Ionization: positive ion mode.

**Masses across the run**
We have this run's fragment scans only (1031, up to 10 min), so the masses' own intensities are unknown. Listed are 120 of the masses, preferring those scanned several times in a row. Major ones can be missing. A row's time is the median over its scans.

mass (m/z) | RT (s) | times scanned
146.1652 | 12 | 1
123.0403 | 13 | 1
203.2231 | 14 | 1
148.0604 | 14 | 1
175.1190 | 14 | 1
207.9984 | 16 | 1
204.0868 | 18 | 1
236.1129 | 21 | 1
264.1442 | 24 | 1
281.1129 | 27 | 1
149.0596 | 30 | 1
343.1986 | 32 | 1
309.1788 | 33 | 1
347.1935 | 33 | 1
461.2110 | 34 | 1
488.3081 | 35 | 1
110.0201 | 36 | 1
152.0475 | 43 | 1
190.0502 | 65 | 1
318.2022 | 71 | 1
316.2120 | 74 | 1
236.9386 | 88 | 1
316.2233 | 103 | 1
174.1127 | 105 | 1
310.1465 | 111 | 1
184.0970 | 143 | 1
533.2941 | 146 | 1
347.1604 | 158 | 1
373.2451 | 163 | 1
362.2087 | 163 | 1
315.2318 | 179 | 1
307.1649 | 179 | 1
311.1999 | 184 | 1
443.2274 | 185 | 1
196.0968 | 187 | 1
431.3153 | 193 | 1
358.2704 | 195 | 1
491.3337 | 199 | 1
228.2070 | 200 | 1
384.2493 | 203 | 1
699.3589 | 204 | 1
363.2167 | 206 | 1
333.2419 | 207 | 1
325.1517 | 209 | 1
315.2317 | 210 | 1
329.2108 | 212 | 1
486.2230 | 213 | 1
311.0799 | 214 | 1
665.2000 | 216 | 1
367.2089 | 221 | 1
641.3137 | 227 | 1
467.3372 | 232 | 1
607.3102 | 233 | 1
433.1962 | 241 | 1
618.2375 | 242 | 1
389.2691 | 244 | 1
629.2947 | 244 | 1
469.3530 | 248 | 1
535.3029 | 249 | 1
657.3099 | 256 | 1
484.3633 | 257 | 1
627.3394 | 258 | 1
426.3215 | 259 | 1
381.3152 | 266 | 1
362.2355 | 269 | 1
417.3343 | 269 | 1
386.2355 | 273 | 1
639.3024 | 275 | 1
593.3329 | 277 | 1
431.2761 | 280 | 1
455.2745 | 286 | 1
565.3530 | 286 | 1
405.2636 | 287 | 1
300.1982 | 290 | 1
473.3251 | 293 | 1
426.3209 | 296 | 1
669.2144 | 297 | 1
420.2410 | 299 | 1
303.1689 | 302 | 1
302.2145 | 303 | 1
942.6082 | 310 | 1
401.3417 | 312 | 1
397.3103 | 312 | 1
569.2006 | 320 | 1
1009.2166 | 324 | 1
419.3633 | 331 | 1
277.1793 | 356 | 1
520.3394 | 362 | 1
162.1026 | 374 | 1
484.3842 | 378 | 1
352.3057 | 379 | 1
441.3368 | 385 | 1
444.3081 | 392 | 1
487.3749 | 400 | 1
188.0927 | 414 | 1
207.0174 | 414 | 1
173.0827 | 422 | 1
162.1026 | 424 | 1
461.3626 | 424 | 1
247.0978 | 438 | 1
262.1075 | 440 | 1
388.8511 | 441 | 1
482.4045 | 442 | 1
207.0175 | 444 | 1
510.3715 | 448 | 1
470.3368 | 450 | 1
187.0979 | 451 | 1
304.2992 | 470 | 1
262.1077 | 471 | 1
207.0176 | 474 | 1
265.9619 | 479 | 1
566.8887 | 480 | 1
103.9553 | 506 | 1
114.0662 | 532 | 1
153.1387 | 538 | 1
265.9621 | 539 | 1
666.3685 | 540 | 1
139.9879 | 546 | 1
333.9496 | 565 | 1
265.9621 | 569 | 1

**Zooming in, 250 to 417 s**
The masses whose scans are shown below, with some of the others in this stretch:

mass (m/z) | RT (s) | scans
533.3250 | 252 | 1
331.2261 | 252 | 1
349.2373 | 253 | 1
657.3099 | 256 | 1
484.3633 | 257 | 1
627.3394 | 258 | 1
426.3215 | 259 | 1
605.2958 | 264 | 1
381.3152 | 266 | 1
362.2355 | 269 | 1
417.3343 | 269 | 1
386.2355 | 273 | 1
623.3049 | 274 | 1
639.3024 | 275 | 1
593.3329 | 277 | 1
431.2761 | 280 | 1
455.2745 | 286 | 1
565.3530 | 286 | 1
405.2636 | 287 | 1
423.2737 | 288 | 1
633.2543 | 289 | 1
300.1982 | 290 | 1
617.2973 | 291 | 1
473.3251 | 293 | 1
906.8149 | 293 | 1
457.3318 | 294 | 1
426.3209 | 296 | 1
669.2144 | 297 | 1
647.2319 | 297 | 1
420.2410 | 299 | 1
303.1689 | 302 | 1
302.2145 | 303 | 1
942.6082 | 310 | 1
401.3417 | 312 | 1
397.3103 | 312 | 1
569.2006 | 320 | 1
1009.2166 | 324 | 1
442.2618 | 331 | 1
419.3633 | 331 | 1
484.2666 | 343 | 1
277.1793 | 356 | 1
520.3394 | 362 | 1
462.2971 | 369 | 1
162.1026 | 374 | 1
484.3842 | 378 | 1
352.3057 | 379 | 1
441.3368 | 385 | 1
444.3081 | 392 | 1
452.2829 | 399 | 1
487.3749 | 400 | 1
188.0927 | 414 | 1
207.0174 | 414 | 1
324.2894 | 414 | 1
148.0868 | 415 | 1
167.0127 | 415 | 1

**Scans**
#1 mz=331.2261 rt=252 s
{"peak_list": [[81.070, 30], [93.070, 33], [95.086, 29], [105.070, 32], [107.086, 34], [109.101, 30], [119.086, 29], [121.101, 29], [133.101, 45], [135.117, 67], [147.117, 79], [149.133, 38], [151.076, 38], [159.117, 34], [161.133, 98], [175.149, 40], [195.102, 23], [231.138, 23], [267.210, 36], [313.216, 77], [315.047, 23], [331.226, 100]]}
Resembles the [M+H-2H2O]+ spectrum of Muricholic acid (CC(CCC(=O)O)C1CCC2C3C(O)C(O)C4CC(O)CCC4(C)C3CCC12C, m/z 373.2737); the precursor differs by -C3H6. That gives C21H31O3+. Treat the relationship as a lead only.
Peak formulas, by exact mass: 331.226 C21H31O3+ precursor | 313.216 C21H29O2+ | 175.149 C13H19+ | 161.133 C12H17+ | 159.117 C12H15+ | 151.076 C9H11O2+ | 149.133 C11H17+ | 147.117 C11H15+ | 135.117 C10H15+ | 133.101 C10H13+ | 121.101 C9H13+ | 119.086 C9H11+ | 109.101 C8H13+ | 107.086 C8H11+ | 105.070 C8H9+ | 95.086 C7H11+ | 93.070 C7H9+ | 81.070 C6H9+

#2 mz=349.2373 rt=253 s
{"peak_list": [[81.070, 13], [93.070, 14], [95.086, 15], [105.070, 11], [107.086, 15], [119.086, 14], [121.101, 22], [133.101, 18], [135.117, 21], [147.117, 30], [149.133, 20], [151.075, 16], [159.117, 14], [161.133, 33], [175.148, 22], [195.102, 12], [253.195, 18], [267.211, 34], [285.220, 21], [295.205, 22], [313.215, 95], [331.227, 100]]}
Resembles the [M+H-H2O]+ spectrum of aphidicolin (CC1(CO)C(O)CCC2(C)C1CCC1CC3CC12CCC3(O)CO, m/z 321.2424); the precursor differs by +CO. That gives C21H33O4+. The scaffold is a hypothesis.
Peak formulas, by exact mass: 331.227 C21H31O3+ | 313.215 C21H29O2+ | 295.205 C21H27O+ | 285.220 C20H29O+ | 267.211 C20H27+ | 175.148 C13H19+ | 161.133 C12H17+ | 159.117 C12H15+ | 149.133 C11H17+ | 147.117 C11H15+ | 135.117 C10H15+ | 133.101 C10H13+ | 121.101 C9H13+ | 119.086 C9H11+ | 107.086 C8H11+ | 105.070 C8H9+ | 95.086 C7H11+ | 93.070 C7H9+ | 81.070 C6H9+

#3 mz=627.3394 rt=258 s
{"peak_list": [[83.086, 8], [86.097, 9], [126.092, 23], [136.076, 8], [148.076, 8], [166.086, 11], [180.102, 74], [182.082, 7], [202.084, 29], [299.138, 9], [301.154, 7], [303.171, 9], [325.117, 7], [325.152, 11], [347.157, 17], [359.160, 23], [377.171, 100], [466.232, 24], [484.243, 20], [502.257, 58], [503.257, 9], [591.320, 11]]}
C33H47N4O8+; most likely C33H46N4O8 as [M+H]+. No structure assigned. Class: Tetrapyrroles and derivatives.
Peak formulas, by exact mass: 591.320 C33H43N4O6+ | 484.243 C26H34N3O6+ | 466.232 C23H34N2O8+• | 377.171 C19H25N2O6+ | 359.160 C19H23N2O5+ | 303.171 C17H23N2O3+ | 301.154 C17H21N2O3+ | 182.082 C9H12NO3+ | 180.102 C10H14NO2+ | 166.086 C9H12NO2+ | 148.076 C9H10NO+ | 136.076 C8H10NO+ | 126.092 C7H12NO+ | 86.097 C5H12N+ | 83.086 C6H11+

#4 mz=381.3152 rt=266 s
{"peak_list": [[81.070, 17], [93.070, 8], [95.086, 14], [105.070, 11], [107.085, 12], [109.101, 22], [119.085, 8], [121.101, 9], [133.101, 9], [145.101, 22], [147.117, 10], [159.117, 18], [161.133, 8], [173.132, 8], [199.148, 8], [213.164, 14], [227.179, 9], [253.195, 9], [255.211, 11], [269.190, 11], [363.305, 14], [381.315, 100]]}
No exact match. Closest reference: 24-oxocholesterol (LMST01010133), CC(C)C(=O)CCC(C)C1CCC2C3CC=C4CC(O)CCC4(C)C3CCC12C ([M+H-H2O]+ 383.3308), shifted by -2.0157 (-H2). That gives C27H41O+. The link is tentative.
Peak formulas, by exact mass: 381.315 C27H41O+ precursor | 363.305 C27H39+ | 255.211 C19H27+ | 253.195 C19H25+ | 227.179 C17H23+ | 213.164 C16H21+ | 199.148 C15H19+ | 173.132 C13H17+ | 161.133 C12H17+ | 159.117 C12H15+ | 147.117 C11H15+ | 145.101 C11H13+ | 133.101 C10H13+ | 121.101 C9H13+ | 119.085 C9H11+ | 109.101 C8H13+ | 107.085 C8H11+ | 105.070 C8H9+ | 95.086 C7H11+ | 93.070 C7H9+ | 81.070 C6H9+

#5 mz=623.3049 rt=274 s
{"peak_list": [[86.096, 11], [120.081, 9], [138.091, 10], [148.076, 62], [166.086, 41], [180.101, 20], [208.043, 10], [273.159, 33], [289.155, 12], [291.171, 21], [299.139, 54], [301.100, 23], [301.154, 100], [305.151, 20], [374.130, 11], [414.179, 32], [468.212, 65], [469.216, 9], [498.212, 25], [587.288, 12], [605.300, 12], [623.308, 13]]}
C33H43N4O8+; most likely C33H42N4O8 as [M+H]+. No structure assigned. Class: Tetrapyrroles and derivatives.
Peak formulas, by exact mass: 623.308 C33H43N4O8+ precursor | 587.288 C33H39N4O6+ | 498.212 C27H32NO8+ | 468.212 C25H30N3O6+ | 414.179 C22H26N2O6+• | 305.151 C16H21N2O4+ | 301.154 C17H21N2O3+ | 299.139 C17H19N2O3+ | 291.171 C16H23N2O3+ | 289.155 C16H21N2O3+ | 273.159 C16H21N2O2+ | 180.101 C10H14NO2+ | 166.086 C9H12NO2+ | 148.076 C9H10NO+ | 138.091 C8H12NO+ | 120.081 C8H10N+ | 86.096 C5H12N+

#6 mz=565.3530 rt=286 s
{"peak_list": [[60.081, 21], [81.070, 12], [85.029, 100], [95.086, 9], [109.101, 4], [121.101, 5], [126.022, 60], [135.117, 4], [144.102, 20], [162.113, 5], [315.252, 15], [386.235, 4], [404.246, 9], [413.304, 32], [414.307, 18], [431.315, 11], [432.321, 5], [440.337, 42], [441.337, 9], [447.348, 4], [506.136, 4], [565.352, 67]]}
C27H53N2O8S+; most likely C27H52N2O8S as [M+H]+. No structure assigned. Class: Fatty Acyls.
Peak formulas, by exact mass: 565.352 C27H53N2O8S+ precursor | 440.337 C25H46NO5+ | 414.307 C26H42N2S+• | 404.246 C20H38NO5S+ | 386.235 C20H36NO4S+ | 315.252 C18H35O4+ | 162.113 C7H16NO3+ | 144.102 C7H14NO2+ | 135.117 C10H15+ | 126.022 C2H8NO3S+ | 121.101 C9H13+ | 95.086 C7H11+ | 85.029 C4H5O2+ | 81.070 C6H9+ | 60.081 C3H10N+
Candidates for C27H52N2O8S [M+H]+, with the chance of each: 22% C[N+](C)(C)CC(CC(=O)[O-])OC(=O)CCCCCCCCCCCCCCCCC(=O)NCCS(=O)(=O)O (in silico) | 78% none of these

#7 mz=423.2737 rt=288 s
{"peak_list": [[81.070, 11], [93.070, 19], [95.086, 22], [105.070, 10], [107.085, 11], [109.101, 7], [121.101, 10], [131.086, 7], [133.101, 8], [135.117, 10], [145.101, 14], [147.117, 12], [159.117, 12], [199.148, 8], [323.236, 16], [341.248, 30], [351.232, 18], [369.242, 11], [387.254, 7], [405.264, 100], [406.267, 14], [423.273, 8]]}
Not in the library, but it fragments like 12-Ketolithocholic acid (CC(CCC(=O)O)C1CCC2C3CCC4CC(O)CCC4(C)C3CC(=O)C12C) offset by +31.9898 = +O2. Ion C24H39O6+, neutral C24H38O6. The formula is firmer than the structure.
Peak formulas, by exact mass: 423.273 C24H39O6+ precursor | 405.264 C24H37O5+ | 387.254 C24H35O4+ | 369.242 C24H33O3+ | 351.232 C24H31O2+ | 341.248 C23H33O2+ | 199.148 C15H19+ | 159.117 C12H15+ | 147.117 C11H15+ | 145.101 C11H13+ | 135.117 C10H15+ | 133.101 C10H13+ | 131.086 C10H11+ | 121.101 C9H13+ | 109.101 C8H13+ | 107.085 C8H11+ | 105.070 C8H9+ | 95.086 C7H11+ | 93.070 C7H9+ | 81.070 C6H9+

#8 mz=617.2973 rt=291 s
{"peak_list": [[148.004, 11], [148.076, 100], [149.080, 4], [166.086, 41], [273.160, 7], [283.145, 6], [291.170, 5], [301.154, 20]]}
Best ion formula, uncertain: C34H41N4O7+. A better scan would help confirm this.
Peak formulas, by exact mass: 301.154 C17H21N2O3+ | 291.170 C16H23N2O3+ | 283.145 C17H19N2O2+ | 273.160 C16H21N2O2+ | 166.086 C9H12NO2+ | 148.076 C9H10NO+

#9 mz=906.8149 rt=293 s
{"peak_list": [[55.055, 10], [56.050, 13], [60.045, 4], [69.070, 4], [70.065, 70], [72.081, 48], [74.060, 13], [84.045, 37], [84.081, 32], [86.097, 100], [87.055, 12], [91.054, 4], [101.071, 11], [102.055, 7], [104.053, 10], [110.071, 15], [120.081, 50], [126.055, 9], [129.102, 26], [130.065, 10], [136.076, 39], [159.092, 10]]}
By mass alone: 159.092 C10H11N2+, 136.076 C8H10NO+, 130.065 C9H8N+, 129.102 C6H13N2O+, 126.055 C6H8NO2+, 120.081 C8H10N+, 110.071 C5H8N3+, 102.055 C4H8NO2+, 101.071 C4H9N2O+, 87.055 C3H7N2O+, 86.097 C5H12N+, 84.081 C5H10N+, 84.045 C4H6NO+, 74.060 C3H8NO+, 72.081 C4H10N+, 70.065 C4H8N+, 56.050 C3H6N+, 55.055 C4H7+. Often a marker: 136.076 (tyrosine immonium), 120.081 (phenylalanine immonium), 86.097 (leucine or isoleucine immonium); isomers are possible.

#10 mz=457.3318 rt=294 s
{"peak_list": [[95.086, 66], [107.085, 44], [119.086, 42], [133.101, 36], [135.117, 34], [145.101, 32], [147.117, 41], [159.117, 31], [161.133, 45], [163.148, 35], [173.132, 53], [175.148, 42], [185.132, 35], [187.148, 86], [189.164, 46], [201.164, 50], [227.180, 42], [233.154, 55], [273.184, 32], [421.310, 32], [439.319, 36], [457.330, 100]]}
Level 3: related to the [M+H]+ ion of Platanic acid, CC(=O)C1CCC2(C(=O)O)CCC3(C)C(CCC4C5(C)CCC(O)C(C)(C)C5CCC43C)C12, with -H2 (-2.0157 Da). So [M+H]+ of C29H44O4. Most simply two fewer hydrogens (one more ring or double bond), position undetermined. The formula is firmer than the structure.
Peak formulas, by exact mass: 457.330 C29H45O4+ precursor | 439.319 C29H43O3+ | 421.310 C29H41O2+ | 233.154 C15H21O2+ | 201.164 C15H21+ | 189.164 C14H21+ | 187.148 C14H19+ | 185.132 C14H17+ | 175.148 C13H19+ | 173.132 C13H17+ | 163.148 C12H19+ | 161.133 C12H17+ | 159.117 C12H15+ | 147.117 C11H15+ | 145.101 C11H13+ | 135.117 C10H15+ | 133.101 C10H13+ | 119.086 C9H11+ | 107.085 C8H11+ | 95.086 C7H11+

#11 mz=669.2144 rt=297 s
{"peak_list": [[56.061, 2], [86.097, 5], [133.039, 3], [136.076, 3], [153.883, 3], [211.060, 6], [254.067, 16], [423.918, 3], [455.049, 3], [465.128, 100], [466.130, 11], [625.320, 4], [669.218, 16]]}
Candidate ion formulas, none certain: C40H34N2O6P+ 0.22.

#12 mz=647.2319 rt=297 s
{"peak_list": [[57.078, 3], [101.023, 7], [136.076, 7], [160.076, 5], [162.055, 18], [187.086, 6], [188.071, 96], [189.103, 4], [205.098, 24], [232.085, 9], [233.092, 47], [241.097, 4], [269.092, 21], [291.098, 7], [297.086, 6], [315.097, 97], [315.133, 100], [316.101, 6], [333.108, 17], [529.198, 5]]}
By mass alone: 136.076 C8H10NO+, 101.023 C4H5O3+.

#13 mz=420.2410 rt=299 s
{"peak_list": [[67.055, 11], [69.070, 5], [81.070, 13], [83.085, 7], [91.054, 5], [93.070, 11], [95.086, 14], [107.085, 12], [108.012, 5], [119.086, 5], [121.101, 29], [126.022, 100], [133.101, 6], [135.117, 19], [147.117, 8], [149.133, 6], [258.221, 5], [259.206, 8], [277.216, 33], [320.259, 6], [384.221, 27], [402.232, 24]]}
C20H38NO6S+; most likely C20H37NO6S as [M+H]+. No structure assigned.
Peak formulas, by exact mass: 402.232 C20H36NO5S+ | 384.221 C20H34NO4S+ | 320.259 C20H34NO2+ | 277.216 C18H29O2+ | 259.206 C18H27O+ | 258.221 C18H28N+ | 149.133 C11H17+ | 147.117 C11H15+ | 135.117 C10H15+ | 133.101 C10H13+ | 126.022 C2H8NO3S+ | 121.101 C9H13+ | 119.086 C9H11+ | 108.012 C2H6NO2S+ | 107.085 C8H11+ | 95.086 C7H11+ | 93.070 C7H9+ | 91.054 C7H7+ | 83.085 C6H11+ | 81.070 C6H9+ | 69.070 C5H9+ | 67.055 C5H7+

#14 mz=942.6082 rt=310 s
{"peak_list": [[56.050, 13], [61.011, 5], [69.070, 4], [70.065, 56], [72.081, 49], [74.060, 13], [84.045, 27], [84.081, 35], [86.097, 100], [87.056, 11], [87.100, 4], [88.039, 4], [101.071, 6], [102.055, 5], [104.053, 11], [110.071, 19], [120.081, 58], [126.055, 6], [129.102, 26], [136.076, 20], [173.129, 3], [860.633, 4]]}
By mass alone: 136.076 C8H10NO+, 129.102 C6H13N2O+, 126.055 C6H8NO2+, 120.081 C8H10N+, 110.071 C5H8N3+, 102.055 C4H8NO2+, 101.071 C4H9N2O+, 87.056 C3H7N2O+, 86.097 C5H12N+, 84.081 C5H10N+, 84.045 C4H6NO+, 74.060 C3H8NO+, 72.081 C4H10N+, 70.065 C4H8N+, 56.050 C3H6N+. Often a marker: 136.076 (tyrosine immonium), 120.081 (phenylalanine immonium), 110.071 (histidine immonium); isomers are possible.

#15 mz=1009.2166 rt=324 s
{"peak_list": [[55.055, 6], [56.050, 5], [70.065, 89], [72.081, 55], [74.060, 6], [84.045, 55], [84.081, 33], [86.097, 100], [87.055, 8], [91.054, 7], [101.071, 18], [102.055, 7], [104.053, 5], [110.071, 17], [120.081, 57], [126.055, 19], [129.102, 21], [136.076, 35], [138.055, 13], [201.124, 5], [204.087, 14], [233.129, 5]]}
By mass alone: 138.055 C7H8NO2+, 136.076 C8H10NO+, 129.102 C6H13N2O+, 126.055 C6H8NO2+, 120.081 C8H10N+, 110.071 C5H8N3+, 102.055 C4H8NO2+, 101.071 C4H9N2O+, 91.054 C7H7+, 87.055 C3H7N2O+, 86.097 C5H12N+, 84.081 C5H10N+, 84.045 C4H6NO+, 74.060 C3H8NO+, 72.081 C4H10N+, 70.065 C4H8N+, 56.050 C3H6N+, 55.055 C4H7+. Often a marker: 136.076 (tyrosine immonium), 120.081 (phenylalanine immonium), 110.071 (histidine immonium); isomers are possible.

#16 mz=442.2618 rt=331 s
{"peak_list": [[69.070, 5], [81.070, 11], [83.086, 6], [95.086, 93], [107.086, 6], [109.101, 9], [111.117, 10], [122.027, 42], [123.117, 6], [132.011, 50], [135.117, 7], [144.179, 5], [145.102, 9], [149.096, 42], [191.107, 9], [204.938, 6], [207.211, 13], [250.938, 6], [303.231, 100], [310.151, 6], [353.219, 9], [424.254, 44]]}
C23H40NO5S+; most likely C23H39NO5S as [M+H]+. No structure assigned.
Peak formulas, by exact mass: 303.231 C20H31O2+ | 207.211 C15H27+ | 191.107 C12H15O2+ | 149.096 C10H13O+ | 145.102 C11H13+ | 135.117 C10H15+ | 132.011 C4H6NO2S+ | 123.117 C9H15+ | 122.027 C3H8NO2S+ | 111.117 C8H15+ | 109.101 C8H13+ | 107.086 C8H11+ | 95.086 C7H11+ | 83.086 C6H11+ | 81.070 C6H9+ | 69.070 C5H9+

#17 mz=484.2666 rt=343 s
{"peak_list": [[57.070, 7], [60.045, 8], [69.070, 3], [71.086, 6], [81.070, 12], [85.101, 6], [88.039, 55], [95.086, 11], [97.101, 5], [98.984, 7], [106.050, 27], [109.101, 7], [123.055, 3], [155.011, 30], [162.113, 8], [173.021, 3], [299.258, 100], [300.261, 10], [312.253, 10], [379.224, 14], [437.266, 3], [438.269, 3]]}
Lipid LPS 15:0 (C21H42NO9P, [M+H]+); chains and positions are not fixed.
Peak formulas, by exact mass: 379.224 C18H36O6P+ | 312.253 C18H34NO3+ | 299.258 C18H35O3+ | 162.113 C7H16NO3+ | 155.011 C3H8O5P+ | 109.101 C8H13+ | 106.050 C3H8NO3+ | 98.984 H4O4P+ | 97.101 C7H13+ | 95.086 C7H11+ | 88.039 C3H6NO2+ | 85.101 C6H13+ | 81.070 C6H9+ | 71.086 C5H11+ | 60.045 C2H6NO+ | 57.070 C4H9+

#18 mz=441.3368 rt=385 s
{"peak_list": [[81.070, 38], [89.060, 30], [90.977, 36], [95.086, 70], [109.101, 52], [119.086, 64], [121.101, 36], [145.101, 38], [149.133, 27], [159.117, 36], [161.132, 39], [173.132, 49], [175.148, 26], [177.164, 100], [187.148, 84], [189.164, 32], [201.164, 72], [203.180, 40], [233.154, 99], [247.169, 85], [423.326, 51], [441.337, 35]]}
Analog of 3-Hydroxy-11-ursen-28,13-olide (CC1CCC23CCC4(C)C5(C)CCC6C(C)(C)C(O)CCC6(C)C5C=CC4(OC2=O)C3C1C); mass difference -14.0157, -CH2. Ion C29H45O3+, neutral C29H44O3. The formula is firmer than the structure.
Peak formulas, by exact mass: 441.337 C29H45O3+ precursor | 423.326 C29H43O2+ | 247.169 C16H23O2+ | 233.154 C15H21O2+ | 203.180 C15H23+ | 201.164 C15H21+ | 189.164 C14H21+ | 187.148 C14H19+ | 177.164 C13H21+ | 175.148 C13H19+ | 173.132 C13H17+ | 161.132 C12H17+ | 159.117 C12H15+ | 149.133 C11H17+ | 145.101 C11H13+ | 121.101 C9H13+ | 119.086 C9H11+ | 109.101 C8H13+ | 95.086 C7H11+ | 81.070 C6H9+

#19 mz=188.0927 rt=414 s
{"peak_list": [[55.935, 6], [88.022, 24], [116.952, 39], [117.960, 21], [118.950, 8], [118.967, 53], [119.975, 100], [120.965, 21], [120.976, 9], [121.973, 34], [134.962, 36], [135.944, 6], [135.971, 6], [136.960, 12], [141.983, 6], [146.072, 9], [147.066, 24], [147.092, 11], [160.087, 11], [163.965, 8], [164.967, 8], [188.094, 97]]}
Best ion formula, uncertain: C9H10N5+. The call may need more than this one scan.

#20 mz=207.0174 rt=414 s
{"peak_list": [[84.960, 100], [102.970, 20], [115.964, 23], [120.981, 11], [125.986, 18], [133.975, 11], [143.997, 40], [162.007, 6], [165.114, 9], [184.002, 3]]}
Likely inorganic or metal-containing ion.

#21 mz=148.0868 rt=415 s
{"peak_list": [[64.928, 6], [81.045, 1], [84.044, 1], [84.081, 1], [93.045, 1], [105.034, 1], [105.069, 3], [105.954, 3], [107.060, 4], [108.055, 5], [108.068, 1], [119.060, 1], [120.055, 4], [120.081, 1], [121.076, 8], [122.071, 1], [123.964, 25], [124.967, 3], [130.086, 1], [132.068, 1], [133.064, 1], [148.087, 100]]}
Best ion formula, uncertain: C8H10N3+.

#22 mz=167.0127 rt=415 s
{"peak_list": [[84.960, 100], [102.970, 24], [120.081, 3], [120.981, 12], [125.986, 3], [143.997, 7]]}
Likely inorganic or metal-containing ion.

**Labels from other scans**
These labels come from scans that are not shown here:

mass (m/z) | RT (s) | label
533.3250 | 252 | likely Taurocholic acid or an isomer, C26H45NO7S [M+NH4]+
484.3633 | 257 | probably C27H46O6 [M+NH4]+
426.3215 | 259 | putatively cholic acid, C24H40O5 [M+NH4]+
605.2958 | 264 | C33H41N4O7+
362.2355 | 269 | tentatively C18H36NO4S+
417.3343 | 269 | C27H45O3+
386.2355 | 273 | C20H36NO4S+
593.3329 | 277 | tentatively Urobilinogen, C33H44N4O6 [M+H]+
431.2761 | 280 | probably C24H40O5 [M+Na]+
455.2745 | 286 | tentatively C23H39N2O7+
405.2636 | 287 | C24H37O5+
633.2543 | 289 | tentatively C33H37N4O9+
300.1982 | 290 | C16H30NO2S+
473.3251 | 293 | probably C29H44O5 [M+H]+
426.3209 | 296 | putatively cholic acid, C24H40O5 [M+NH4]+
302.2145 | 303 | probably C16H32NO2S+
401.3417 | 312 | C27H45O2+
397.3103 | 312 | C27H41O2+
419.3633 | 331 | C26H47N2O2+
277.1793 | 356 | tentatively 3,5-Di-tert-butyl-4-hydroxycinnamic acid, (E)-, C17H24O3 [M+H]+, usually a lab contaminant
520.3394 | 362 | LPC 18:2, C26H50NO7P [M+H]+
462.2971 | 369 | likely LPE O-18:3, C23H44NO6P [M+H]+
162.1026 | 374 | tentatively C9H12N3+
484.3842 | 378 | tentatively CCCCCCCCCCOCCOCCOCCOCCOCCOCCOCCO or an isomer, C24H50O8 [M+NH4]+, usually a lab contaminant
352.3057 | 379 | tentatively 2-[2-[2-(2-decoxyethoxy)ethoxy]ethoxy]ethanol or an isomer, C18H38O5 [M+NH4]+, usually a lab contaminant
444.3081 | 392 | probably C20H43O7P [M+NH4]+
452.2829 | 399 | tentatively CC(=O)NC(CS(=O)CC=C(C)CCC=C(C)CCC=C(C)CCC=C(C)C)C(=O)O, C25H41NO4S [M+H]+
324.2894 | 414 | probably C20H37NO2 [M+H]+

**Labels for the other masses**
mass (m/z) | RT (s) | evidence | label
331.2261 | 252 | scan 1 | C21H31O3+
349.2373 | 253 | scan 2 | C21H33O4+
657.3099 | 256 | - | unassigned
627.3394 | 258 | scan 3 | probably C33H46N4O8 [M+H]+
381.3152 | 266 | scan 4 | C27H41O+
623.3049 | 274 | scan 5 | probably C33H42N4O8 [M+H]+
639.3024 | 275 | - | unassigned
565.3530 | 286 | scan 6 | probably C27H52N2O8S [M+H]+
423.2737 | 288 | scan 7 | C24H39O6+
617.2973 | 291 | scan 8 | tentatively C34H41N4O7+
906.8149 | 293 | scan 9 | unassigned
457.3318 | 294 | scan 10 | probably C29H44O4 [M+H]+
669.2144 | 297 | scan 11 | unassigned
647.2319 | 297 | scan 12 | unassigned
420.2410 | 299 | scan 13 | probably C20H37NO6S [M+H]+
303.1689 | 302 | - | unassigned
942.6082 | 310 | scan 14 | unassigned
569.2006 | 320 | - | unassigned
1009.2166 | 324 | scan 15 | unassigned
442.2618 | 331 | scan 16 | probably C23H39NO5S [M+H]+
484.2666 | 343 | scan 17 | LPS 15:0, C21H42NO9P [M+H]+
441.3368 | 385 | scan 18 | C29H45O3+
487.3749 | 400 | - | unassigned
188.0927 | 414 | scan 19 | tentatively C9H10N5+
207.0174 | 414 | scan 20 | probably an inorganic or metal-containing ion
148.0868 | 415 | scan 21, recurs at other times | tentatively C8H10N3+ (perhaps background, or a peak's tail)
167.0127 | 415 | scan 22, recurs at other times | probably an inorganic or metal-containing ion (perhaps background, or a peak's tail)